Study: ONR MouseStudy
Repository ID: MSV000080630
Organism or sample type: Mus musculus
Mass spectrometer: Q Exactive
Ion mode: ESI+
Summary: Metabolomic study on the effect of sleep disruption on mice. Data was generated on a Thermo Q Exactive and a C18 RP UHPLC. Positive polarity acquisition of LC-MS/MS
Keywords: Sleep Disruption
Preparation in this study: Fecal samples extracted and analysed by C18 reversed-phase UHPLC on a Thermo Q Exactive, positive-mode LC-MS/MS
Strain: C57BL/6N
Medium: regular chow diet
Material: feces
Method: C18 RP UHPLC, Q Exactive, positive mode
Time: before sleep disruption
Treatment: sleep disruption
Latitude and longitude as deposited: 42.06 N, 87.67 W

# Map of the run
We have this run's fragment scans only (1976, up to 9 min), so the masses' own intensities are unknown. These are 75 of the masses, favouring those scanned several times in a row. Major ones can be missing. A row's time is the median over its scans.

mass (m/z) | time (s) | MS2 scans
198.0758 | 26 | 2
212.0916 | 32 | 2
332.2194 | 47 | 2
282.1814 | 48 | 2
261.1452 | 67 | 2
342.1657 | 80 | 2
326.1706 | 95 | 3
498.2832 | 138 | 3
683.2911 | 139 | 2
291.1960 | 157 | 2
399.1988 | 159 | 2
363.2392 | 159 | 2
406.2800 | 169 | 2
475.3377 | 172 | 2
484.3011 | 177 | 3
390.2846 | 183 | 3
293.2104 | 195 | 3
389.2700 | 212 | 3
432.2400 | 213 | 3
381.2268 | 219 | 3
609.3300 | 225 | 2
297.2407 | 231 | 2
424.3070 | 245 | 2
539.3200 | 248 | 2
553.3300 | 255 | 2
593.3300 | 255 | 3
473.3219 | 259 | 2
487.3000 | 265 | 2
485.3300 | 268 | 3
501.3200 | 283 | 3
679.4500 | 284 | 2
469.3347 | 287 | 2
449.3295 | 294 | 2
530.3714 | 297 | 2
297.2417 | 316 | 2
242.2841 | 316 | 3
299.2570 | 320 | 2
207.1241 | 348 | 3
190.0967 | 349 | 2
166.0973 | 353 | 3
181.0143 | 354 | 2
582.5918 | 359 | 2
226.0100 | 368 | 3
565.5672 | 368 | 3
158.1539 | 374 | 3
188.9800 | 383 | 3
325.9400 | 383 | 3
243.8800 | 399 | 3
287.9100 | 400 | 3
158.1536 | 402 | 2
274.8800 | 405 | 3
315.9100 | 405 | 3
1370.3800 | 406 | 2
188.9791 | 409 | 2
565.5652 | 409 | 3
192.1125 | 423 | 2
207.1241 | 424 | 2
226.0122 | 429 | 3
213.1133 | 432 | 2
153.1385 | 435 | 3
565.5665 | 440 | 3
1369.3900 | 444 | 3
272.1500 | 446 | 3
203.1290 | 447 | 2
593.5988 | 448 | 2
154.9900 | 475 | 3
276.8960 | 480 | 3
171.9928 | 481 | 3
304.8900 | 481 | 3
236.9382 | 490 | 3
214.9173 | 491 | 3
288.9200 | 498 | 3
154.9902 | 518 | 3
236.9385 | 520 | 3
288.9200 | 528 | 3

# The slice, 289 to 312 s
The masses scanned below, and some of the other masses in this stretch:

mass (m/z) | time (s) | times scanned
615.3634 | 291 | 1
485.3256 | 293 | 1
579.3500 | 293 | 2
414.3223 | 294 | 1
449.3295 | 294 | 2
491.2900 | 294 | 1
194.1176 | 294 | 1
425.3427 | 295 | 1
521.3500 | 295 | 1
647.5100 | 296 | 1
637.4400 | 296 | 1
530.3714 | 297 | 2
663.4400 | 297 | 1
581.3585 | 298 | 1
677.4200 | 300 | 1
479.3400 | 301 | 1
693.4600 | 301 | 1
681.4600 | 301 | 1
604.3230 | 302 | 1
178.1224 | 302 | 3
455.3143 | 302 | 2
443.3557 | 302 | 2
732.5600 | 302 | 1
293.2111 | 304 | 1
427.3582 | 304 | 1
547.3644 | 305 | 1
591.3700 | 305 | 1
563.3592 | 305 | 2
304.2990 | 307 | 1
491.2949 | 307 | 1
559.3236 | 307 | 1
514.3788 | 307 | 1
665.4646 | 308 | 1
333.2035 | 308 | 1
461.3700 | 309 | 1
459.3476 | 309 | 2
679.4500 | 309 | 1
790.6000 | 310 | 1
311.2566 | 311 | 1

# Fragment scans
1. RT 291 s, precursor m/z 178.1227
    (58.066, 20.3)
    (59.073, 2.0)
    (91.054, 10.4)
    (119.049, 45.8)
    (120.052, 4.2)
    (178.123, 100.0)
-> Composition C11H16NO+; not identified further.
Ranked candidates for C11H16NO [M]+: (3-formylphenyl)methyl-trimethylazanium, C[N+](C)(C)Cc1cccc(C=O)c1 34% | (2-formylphenyl)methyl-trimethylazanium, C[N+](C)(C)Cc1ccccc1C=O 27% | trimethyl(phenacyl)azanium, C[N+](C)(C)CC(=O)c1ccccc1 16% | (4-formylphenyl)methyl-trimethylazanium, C[N+](C)(C)Cc1ccc(C=O)cc1 4% | other 19%
Annotated peaks: 178.123 C11H16NO+ precursor | 119.049 C8H7O+ (C3H9N lost) | 91.054 C7H7+ (C4H9NO lost) | 58.066 C3H8N+

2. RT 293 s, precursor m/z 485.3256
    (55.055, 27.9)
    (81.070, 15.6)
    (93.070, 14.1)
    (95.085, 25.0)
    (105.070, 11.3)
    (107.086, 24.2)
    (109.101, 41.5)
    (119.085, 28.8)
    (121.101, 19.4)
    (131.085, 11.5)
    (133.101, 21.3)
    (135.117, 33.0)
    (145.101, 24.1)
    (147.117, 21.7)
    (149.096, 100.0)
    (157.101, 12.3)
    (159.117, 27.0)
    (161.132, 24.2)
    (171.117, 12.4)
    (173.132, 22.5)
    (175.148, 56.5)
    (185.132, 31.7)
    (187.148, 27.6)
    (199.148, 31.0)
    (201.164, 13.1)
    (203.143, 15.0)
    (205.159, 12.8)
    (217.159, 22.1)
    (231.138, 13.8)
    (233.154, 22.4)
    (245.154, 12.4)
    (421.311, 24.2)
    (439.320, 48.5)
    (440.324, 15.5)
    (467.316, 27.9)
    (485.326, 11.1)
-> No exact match. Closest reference: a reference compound, C=C(C)C1CCC2(C(=O)O)CCC3(C)C(CCC4C5(C)CCC(=O)C(C)(C)C5C(O)CC43C)C12 ([M+H]+ 471.3469), shifted by +13.9793 (+O -H2). Likely C30H44O5, observed as [M+H]+. Treat the relationship as a lead only.
Annotated peaks: 485.326 C30H45O5+ precursor | 467.316 C30H43O4+ (H2O lost) | 421.311 C29H41O2+ (CH2O2 + H2O lost) | 245.154 C16H21O2+ | 233.154 C15H21O2+ | 231.138 C15H19O2+ | 217.159 C15H21O+ | 205.159 C14H21O+ | 203.143 C14H19O+ | 201.164 C15H21+ | 199.148 C15H19+ | 187.148 C14H19+ | 185.132 C14H17+ | 175.148 C13H19+ | 173.132 C13H17+ | 171.117 C13H15+ | 161.132 C12H17+ | 159.117 C12H15+ | 157.101 C12H13+ | 149.096 C10H13O+ | 147.117 C11H15+ | 145.101 C11H13+ | 135.117 C10H15+ | 131.085 C10H11+ | 119.085 C9H11+ | 109.101 C8H13+ | 107.086 C8H11+ | 105.070 C8H9+ | 95.085 C7H11+ | 93.070 C7H9+ | 81.070 C6H9+

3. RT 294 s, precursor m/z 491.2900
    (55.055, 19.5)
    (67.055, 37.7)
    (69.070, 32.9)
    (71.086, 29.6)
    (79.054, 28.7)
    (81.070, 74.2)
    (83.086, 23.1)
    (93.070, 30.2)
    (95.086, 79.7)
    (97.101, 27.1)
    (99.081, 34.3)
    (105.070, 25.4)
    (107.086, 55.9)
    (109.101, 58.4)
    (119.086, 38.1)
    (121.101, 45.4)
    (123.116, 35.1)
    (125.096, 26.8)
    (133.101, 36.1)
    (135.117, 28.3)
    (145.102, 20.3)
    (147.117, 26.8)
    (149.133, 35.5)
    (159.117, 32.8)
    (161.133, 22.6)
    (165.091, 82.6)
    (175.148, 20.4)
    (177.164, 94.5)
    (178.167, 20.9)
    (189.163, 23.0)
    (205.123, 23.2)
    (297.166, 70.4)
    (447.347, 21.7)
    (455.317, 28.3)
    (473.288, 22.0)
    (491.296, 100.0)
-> Small ions: 161.133 C12H17+, 159.117 C12H15+, 149.133 C11H17+, 147.117 C11H15+, 145.102 C11H13+, 135.117 C10H15+, 123.116 C9H15+, 119.086 C9H11+, 109.101 C8H13+, 107.086 C8H11+, 105.070 C8H9+, 97.101 C7H13+, 95.086 C7H11+, 93.070 C7H9+, 83.086 C6H11+, 81.070 C6H9+, 79.054 C6H7+, 71.086 C5H11+, 69.070 C5H9+, 67.055 C5H7+, 55.055 C4H7+. Ranked ion formulas (unconfirmed): C30H39N2O4+ 0.27. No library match.

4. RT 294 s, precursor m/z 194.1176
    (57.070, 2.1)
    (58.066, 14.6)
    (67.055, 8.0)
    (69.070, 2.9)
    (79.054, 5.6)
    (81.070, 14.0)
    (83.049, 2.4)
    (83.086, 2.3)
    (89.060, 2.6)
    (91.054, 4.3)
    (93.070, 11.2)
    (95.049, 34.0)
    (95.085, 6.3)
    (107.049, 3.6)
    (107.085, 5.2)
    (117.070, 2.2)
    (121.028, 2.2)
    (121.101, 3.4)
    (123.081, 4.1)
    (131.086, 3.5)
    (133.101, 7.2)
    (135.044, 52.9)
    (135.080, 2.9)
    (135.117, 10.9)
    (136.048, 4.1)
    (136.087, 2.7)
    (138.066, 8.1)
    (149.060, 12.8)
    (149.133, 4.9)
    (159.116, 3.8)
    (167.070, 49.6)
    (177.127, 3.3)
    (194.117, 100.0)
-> Composition C11H16NO2+; not identified further.
Annotated peaks: 194.117 C11H16NO2+ precursor | 149.060 C9H9O2+ (C2H7N lost) | 135.117 C10H15+ (CHNO2 lost) | 135.080 C9H11O+ (C2H5NO lost) | 135.044 C8H7O2+ (C3H9N lost) | 131.086 C10H11+ (CH5NO2 lost) | 123.081 C8H11O+ (C3H5NO lost) | 121.028 C7H5O2+ (C4H11N lost) | 117.070 C9H9+ (C2H7NO2 lost) | 107.085 C8H11+ (C3H5NO2 lost) | 107.049 C7H7O+ (C4H9NO lost) | 95.085 C7H11+ (C4H5NO2 lost) | 95.049 C6H7O+ (C5H9NO lost) | 93.070 C7H9+ | 91.054 C7H7+ | 83.086 C6H11+ | 83.049 C5H7O+ | 81.070 C6H9+ | 79.054 C6H7+ | 69.070 C5H9+ | 67.055 C5H7+ | 58.066 C3H8N+ | 57.070 C4H9+

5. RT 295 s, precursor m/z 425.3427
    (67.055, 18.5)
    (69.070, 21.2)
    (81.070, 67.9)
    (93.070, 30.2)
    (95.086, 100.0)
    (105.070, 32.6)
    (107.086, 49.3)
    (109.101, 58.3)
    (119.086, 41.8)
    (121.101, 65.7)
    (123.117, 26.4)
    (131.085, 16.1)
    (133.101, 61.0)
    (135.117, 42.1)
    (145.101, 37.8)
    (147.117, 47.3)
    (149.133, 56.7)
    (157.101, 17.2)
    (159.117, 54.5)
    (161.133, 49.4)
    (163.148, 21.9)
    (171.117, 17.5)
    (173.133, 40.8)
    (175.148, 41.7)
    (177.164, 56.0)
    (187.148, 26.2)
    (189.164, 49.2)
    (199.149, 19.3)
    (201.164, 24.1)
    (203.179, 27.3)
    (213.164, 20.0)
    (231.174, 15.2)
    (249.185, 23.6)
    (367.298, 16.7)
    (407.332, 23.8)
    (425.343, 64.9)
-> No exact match. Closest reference: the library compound, CC(=CCCC(C)C1CCC2(C)C3=CCC4C(C)(C)C(=O)CCC4(C)C3CCC12C)C(=O)O ([M+H]+ 455.3520), shifted by -30.0106 (-CH2O). So [M+H]+ of C29H44O2. Treat the relationship as a lead only.
Annotated peaks: 425.343 C29H45O2+ precursor | 407.332 C29H43O+ (H2O lost) | 249.185 C16H25O2+ | 203.179 C15H23+ | 201.164 C15H21+ | 199.149 C15H19+ | 189.164 C14H21+ | 187.148 C14H19+ | 177.164 C13H21+ | 175.148 C13H19+ | 173.133 C13H17+ | 171.117 C13H15+ | 163.148 C12H19+ | 161.133 C12H17+ | 159.117 C12H15+ | 149.133 C11H17+ | 147.117 C11H15+ | 145.101 C11H13+ | 135.117 C10H15+ | 131.085 C10H11+ | 123.117 C9H15+ | 119.086 C9H11+ | 109.101 C8H13+ | 107.086 C8H11+ | 105.070 C8H9+ | 95.086 C7H11+ | 93.070 C7H9+ | 81.070 C6H9+ | 69.070 C5H9+ | 67.055 C5H7+

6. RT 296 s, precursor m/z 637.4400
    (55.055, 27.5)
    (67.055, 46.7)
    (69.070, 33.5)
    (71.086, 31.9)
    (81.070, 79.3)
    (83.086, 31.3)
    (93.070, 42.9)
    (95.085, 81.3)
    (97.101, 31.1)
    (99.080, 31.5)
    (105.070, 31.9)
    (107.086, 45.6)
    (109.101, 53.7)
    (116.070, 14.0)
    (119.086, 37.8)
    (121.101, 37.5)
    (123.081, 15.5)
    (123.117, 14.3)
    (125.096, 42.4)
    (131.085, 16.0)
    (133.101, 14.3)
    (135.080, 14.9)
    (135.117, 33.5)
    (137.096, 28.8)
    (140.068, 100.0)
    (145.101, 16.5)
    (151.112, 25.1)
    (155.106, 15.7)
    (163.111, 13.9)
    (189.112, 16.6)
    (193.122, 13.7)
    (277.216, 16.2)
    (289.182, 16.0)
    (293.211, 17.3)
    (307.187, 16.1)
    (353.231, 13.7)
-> Small ions: 145.101 C11H13+, 135.117 C10H15+, 131.085 C10H11+, 123.117 C9H15+, 119.086 C9H11+, 116.070 C5H10NO2+, 109.101 C8H13+, 107.086 C8H11+, 105.070 C8H9+, 97.101 C7H13+, 95.085 C7H11+, 93.070 C7H9+, 83.086 C6H11+, 81.070 C6H9+, 71.086 C5H11+, 69.070 C5H9+, 67.055 C5H7+, 55.055 C4H7+. Formula: undetermined. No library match.

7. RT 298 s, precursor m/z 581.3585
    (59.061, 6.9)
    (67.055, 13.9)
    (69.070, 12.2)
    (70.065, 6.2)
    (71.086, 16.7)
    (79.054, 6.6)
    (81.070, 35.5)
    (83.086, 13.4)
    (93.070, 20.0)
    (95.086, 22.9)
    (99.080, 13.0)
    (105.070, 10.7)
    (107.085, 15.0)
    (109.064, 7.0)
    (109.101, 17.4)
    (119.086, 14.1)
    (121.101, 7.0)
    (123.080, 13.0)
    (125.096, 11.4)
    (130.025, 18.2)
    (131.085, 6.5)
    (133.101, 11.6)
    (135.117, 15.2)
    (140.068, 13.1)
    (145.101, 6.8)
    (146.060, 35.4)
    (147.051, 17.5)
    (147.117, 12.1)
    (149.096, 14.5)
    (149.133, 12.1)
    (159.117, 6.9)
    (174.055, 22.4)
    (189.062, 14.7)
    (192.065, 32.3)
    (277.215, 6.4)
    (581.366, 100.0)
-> Small ions: 159.117 C12H15+, 149.133 C11H17+, 147.117 C11H15+, 145.101 C11H13+, 135.117 C10H15+, 131.085 C10H11+, 119.086 C9H11+, 109.101 C8H13+, 107.085 C8H11+, 105.070 C8H9+, 95.086 C7H11+, 93.070 C7H9+, 83.086 C6H11+, 81.070 C6H9+, 79.054 C6H7+, 71.086 C5H11+, 70.065 C4H8N+, 69.070 C5H9+, 67.055 C5H7+, 59.061 C2H7N2+. Commonly read as 70.065 (proline immonium), though other structures fit. Formula: undetermined. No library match.

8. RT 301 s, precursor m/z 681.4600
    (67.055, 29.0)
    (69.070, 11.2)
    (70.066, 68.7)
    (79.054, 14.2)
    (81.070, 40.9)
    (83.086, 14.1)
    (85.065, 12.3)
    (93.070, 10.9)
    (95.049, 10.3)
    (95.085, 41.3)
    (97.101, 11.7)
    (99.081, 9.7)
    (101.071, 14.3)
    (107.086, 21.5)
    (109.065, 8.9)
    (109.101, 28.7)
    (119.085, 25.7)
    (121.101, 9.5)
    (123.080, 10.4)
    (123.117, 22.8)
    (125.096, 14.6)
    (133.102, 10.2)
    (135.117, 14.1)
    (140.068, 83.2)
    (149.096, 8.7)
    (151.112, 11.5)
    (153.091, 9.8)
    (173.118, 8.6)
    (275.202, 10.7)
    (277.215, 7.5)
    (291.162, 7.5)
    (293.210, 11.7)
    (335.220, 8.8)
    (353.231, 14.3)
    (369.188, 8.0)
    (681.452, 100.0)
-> Small ions: 135.117 C10H15+, 123.117 C9H15+, 119.085 C9H11+, 109.101 C8H13+, 107.086 C8H11+, 101.071 C4H9N2O+, 97.101 C7H13+, 95.085 C7H11+, 93.070 C7H9+, 83.086 C6H11+, 81.070 C6H9+, 79.054 C6H7+, 70.066 C4H8N+, 69.070 C5H9+, 67.055 C5H7+. Commonly read as 70.066 (proline immonium), though other structures fit. Formula: undetermined. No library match.

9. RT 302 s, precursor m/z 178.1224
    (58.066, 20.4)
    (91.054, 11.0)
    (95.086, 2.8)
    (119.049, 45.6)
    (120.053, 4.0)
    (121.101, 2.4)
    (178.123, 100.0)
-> Composition C11H16NO+; not identified further.
Ranked candidates for C11H16NO [M]+: (3-formylphenyl)methyl-trimethylazanium, C[N+](C)(C)Cc1cccc(C=O)c1 34% | (2-formylphenyl)methyl-trimethylazanium, C[N+](C)(C)Cc1ccccc1C=O 27% | trimethyl(phenacyl)azanium, C[N+](C)(C)CC(=O)c1ccccc1 16% | (4-formylphenyl)methyl-trimethylazanium, C[N+](C)(C)Cc1ccc(C=O)cc1 4% | other 19%
Annotated peaks: 178.123 C11H16NO+ precursor | 119.049 C8H7O+ (C3H9N lost) | 95.086 C7H11+ (C4H5NO lost) | 91.054 C7H7+ (C4H9NO lost) | 58.066 C3H8N+

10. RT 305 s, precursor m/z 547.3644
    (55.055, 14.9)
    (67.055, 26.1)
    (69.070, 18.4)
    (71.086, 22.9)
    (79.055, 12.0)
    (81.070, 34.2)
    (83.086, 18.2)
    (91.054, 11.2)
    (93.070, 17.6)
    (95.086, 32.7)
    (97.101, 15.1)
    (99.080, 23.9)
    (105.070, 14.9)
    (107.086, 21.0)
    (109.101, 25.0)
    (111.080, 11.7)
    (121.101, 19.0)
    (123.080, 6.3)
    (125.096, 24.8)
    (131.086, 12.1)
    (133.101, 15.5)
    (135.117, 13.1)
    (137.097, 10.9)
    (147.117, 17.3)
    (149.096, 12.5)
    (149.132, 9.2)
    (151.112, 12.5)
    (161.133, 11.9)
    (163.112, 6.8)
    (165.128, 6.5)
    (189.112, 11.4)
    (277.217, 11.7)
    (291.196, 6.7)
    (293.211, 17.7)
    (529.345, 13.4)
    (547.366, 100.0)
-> Small ions: 161.133 C12H17+, 149.132 C11H17+, 147.117 C11H15+, 135.117 C10H15+, 131.086 C10H11+, 109.101 C8H13+, 107.086 C8H11+, 105.070 C8H9+, 97.101 C7H13+, 95.086 C7H11+, 93.070 C7H9+, 91.054 C7H7+, 83.086 C6H11+, 81.070 C6H9+, 79.055 C6H7+, 71.086 C5H11+, 69.070 C5H9+, 67.055 C5H7+, 55.055 C4H7+. Commonly read as 91.054 (benzyl or tropylium), though other structures fit. Ranked ion formulas (unconfirmed): C32H51O7+ 0.31. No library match.

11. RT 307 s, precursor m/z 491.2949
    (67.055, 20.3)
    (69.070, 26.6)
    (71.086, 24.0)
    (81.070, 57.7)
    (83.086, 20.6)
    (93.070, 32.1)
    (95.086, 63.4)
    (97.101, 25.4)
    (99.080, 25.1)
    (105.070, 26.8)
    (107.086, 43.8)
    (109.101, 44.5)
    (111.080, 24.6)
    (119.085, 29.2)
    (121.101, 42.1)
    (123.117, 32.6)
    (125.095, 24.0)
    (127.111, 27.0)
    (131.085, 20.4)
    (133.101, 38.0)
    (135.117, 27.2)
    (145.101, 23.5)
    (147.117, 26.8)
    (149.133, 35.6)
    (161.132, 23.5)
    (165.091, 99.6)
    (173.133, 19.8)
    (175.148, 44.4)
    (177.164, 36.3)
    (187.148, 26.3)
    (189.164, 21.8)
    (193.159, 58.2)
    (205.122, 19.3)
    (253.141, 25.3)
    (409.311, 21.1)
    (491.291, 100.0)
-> Small ions: 173.133 C13H17+, 161.132 C12H17+, 149.133 C11H17+, 147.117 C11H15+, 145.101 C11H13+, 135.117 C10H15+, 131.085 C10H11+, 123.117 C9H15+, 119.085 C9H11+, 109.101 C8H13+, 107.086 C8H11+, 105.070 C8H9+, 97.101 C7H13+, 95.086 C7H11+, 93.070 C7H9+, 83.086 C6H11+, 81.070 C6H9+, 71.086 C5H11+, 69.070 C5H9+, 67.055 C5H7+. Ranked ion formulas (unconfirmed): C35H39O2+ 0.12; C23H43N2O9+ 0.09. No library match.

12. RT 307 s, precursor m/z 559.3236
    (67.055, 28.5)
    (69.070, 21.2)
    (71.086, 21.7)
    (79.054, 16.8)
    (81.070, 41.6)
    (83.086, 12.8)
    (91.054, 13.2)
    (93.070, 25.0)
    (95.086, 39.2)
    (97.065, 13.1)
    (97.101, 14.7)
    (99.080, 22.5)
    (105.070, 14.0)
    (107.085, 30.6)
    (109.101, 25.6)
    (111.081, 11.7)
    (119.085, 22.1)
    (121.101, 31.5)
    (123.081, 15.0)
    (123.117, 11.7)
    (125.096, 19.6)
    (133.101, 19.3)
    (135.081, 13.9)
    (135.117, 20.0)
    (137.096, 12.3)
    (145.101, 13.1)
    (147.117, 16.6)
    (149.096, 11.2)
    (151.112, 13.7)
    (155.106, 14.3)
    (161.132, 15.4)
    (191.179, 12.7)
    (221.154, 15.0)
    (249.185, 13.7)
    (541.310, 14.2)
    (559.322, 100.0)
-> Ranked ion formulas (unconfirmed): C32H47O8+ 0.53; C39H43O3+ 0.17; C27H47N2O10+ 0.16. Top candidate: [M+H]+ of C32H46O8. Assuming C32H47O8+: peaks explained: 249.185 C16H25O2+, 221.154 C14H21O2+, 191.179 C14H23+, 161.132 C12H17+, 155.106 C9H15O2+, 151.112 C10H15O+, 149.096 C10H13O+, 147.117 C11H15+, 145.101 C11H13+, 137.096 C9H13O+, 135.117 C10H15+, 135.081 C9H11O+, 125.096 C8H13O+, 123.117 C9H15+, 123.081 C8H11O+, 119.085 C9H11+, 111.081 C7H11O+, 109.101 C8H13+, 107.085 C8H11+, 105.070 C8H9+, 99.080 C6H11O+, 97.101 C7H13+, 97.065 C6H9O+, 95.086 C7H11+, 93.070 C7H9+, 91.054 C7H7+, 83.086 C6H11+, 81.070 C6H9+, 79.054 C6H7+, 71.086 C5H11+, 69.070 C5H9+, 67.055 C5H7+. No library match.

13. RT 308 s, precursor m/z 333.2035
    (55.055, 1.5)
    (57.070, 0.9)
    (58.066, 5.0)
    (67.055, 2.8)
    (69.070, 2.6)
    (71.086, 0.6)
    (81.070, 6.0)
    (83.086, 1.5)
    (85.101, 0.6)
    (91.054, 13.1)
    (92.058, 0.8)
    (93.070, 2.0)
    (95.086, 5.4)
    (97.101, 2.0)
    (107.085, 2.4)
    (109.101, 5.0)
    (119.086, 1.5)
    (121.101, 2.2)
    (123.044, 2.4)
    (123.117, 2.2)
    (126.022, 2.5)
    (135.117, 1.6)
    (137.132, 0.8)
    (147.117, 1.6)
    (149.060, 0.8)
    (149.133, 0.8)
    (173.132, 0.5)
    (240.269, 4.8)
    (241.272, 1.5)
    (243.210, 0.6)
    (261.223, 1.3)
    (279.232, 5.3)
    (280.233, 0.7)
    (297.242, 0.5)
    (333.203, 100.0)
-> Ion C18H30NaO4+, likely [M+Na]+ of C18H30O4; structure open.
Annotated peaks: 333.203 C18H30NaO4+ precursor | 173.132 C13H17+ | 149.133 C11H17+ | 149.060 C9H9O2+ | 147.117 C11H15+ | 137.132 C10H17+ | 135.117 C10H15+ | 123.117 C9H15+ | 123.044 C7H7O2+ | 119.086 C9H11+ | 109.101 C8H13+ | 107.085 C8H11+ | 97.101 C7H13+ | 95.086 C7H11+ | 93.070 C7H9+ | 91.054 C7H7+ | 85.101 C6H13+ | 83.086 C6H11+ | 81.070 C6H9+ | 71.086 C5H11+ | 69.070 C5H9+ | 67.055 C5H7+ | 57.070 C4H9+ | 55.055 C4H7+

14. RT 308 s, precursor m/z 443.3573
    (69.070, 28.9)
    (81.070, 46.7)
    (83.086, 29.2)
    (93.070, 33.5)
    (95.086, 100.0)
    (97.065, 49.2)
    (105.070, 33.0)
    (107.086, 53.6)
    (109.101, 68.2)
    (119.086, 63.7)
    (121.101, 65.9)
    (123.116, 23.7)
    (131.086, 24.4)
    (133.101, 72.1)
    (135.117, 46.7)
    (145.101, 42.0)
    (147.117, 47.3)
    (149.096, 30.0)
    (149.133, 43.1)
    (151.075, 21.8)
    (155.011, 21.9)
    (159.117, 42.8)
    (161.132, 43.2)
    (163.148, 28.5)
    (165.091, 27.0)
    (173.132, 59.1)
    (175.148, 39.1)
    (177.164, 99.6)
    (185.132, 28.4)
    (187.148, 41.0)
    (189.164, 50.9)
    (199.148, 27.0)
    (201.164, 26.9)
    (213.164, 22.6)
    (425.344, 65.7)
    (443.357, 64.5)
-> Small ions: 173.132 C13H17+, 163.148 C12H19+, 161.132 C12H17+, 159.117 C12H15+, 149.133 C11H17+, 147.117 C11H15+, 145.101 C11H13+, 135.117 C10H15+, 131.086 C10H11+, 123.116 C9H15+, 119.086 C9H11+, 109.101 C8H13+, 107.086 C8H11+, 105.070 C8H9+, 95.086 C7H11+, 93.070 C7H9+, 83.086 C6H11+, 81.070 C6H9+, 69.070 C5H9+. Ranked ion formulas (unconfirmed): C26H51O3S+ 0.17; C23H47N4O4+ 0.10. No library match.

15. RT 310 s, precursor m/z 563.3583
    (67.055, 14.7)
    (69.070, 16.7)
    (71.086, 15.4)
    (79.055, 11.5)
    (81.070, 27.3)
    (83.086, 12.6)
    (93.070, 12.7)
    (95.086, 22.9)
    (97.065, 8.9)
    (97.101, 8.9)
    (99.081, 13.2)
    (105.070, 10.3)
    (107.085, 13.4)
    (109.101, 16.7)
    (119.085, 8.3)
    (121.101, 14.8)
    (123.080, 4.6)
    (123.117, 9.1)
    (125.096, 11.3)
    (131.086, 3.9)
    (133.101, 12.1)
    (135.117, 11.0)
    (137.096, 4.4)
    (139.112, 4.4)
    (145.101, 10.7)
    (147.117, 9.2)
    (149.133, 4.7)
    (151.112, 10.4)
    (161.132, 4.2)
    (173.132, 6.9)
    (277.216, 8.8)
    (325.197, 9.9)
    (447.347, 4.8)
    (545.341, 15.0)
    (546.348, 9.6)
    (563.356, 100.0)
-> Ranked ion formulas (unconfirmed): C32H51O8+ 0.58. Assuming C32H51O8+: assigned ions: 447.347 C28H47O4+, 277.216 C18H29O2+, 173.132 C13H17+, 161.132 C12H17+, 151.112 C10H15O+, 149.133 C11H17+, 147.117 C11H15+, 145.101 C11H13+, 139.112 C9H15O+, 137.096 C9H13O+, 135.117 C10H15+, 131.086 C10H11+, 125.096 C8H13O+, 123.117 C9H15+, 123.080 C8H11O+, 119.085 C9H11+, 109.101 C8H13+, 107.085 C8H11+, 105.070 C8H9+, 99.081 C6H11O+, 97.101 C7H13+, 97.065 C6H9O+, 95.086 C7H11+, 93.070 C7H9+, 83.086 C6H11+, 81.070 C6H9+, 79.055 C6H7+, 71.086 C5H11+, 69.070 C5H9+, 67.055 C5H7+. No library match.

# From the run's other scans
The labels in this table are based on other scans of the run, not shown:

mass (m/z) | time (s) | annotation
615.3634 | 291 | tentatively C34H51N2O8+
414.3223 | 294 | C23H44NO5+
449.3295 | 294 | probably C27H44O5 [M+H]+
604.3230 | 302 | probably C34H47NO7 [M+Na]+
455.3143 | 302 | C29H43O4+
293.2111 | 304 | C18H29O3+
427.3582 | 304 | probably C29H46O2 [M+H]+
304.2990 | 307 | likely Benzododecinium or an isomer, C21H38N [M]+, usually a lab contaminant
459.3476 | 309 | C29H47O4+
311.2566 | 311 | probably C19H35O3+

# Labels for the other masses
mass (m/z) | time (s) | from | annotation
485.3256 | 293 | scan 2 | probably C30H44O5 [M+H]+
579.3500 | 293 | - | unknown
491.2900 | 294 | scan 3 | unknown
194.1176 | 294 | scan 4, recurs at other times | C11H16NO2+ (perhaps background, or a peak's tail)
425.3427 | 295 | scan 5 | probably C29H44O2 [M+H]+
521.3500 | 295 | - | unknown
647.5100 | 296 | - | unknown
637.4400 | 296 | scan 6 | unknown
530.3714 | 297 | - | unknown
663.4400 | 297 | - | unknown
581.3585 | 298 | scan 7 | unknown
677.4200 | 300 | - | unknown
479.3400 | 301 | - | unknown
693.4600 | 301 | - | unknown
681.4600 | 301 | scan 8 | unknown
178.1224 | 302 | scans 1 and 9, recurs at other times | C11H16NO+ (perhaps background, or a peak's tail)
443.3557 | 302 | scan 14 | unknown
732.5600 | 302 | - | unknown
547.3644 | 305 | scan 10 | unknown
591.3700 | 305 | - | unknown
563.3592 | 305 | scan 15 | unknown
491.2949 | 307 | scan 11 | unknown
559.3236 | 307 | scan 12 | unknown
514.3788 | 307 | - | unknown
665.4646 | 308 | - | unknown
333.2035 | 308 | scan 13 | probably C18H30O4 [M+Na]+
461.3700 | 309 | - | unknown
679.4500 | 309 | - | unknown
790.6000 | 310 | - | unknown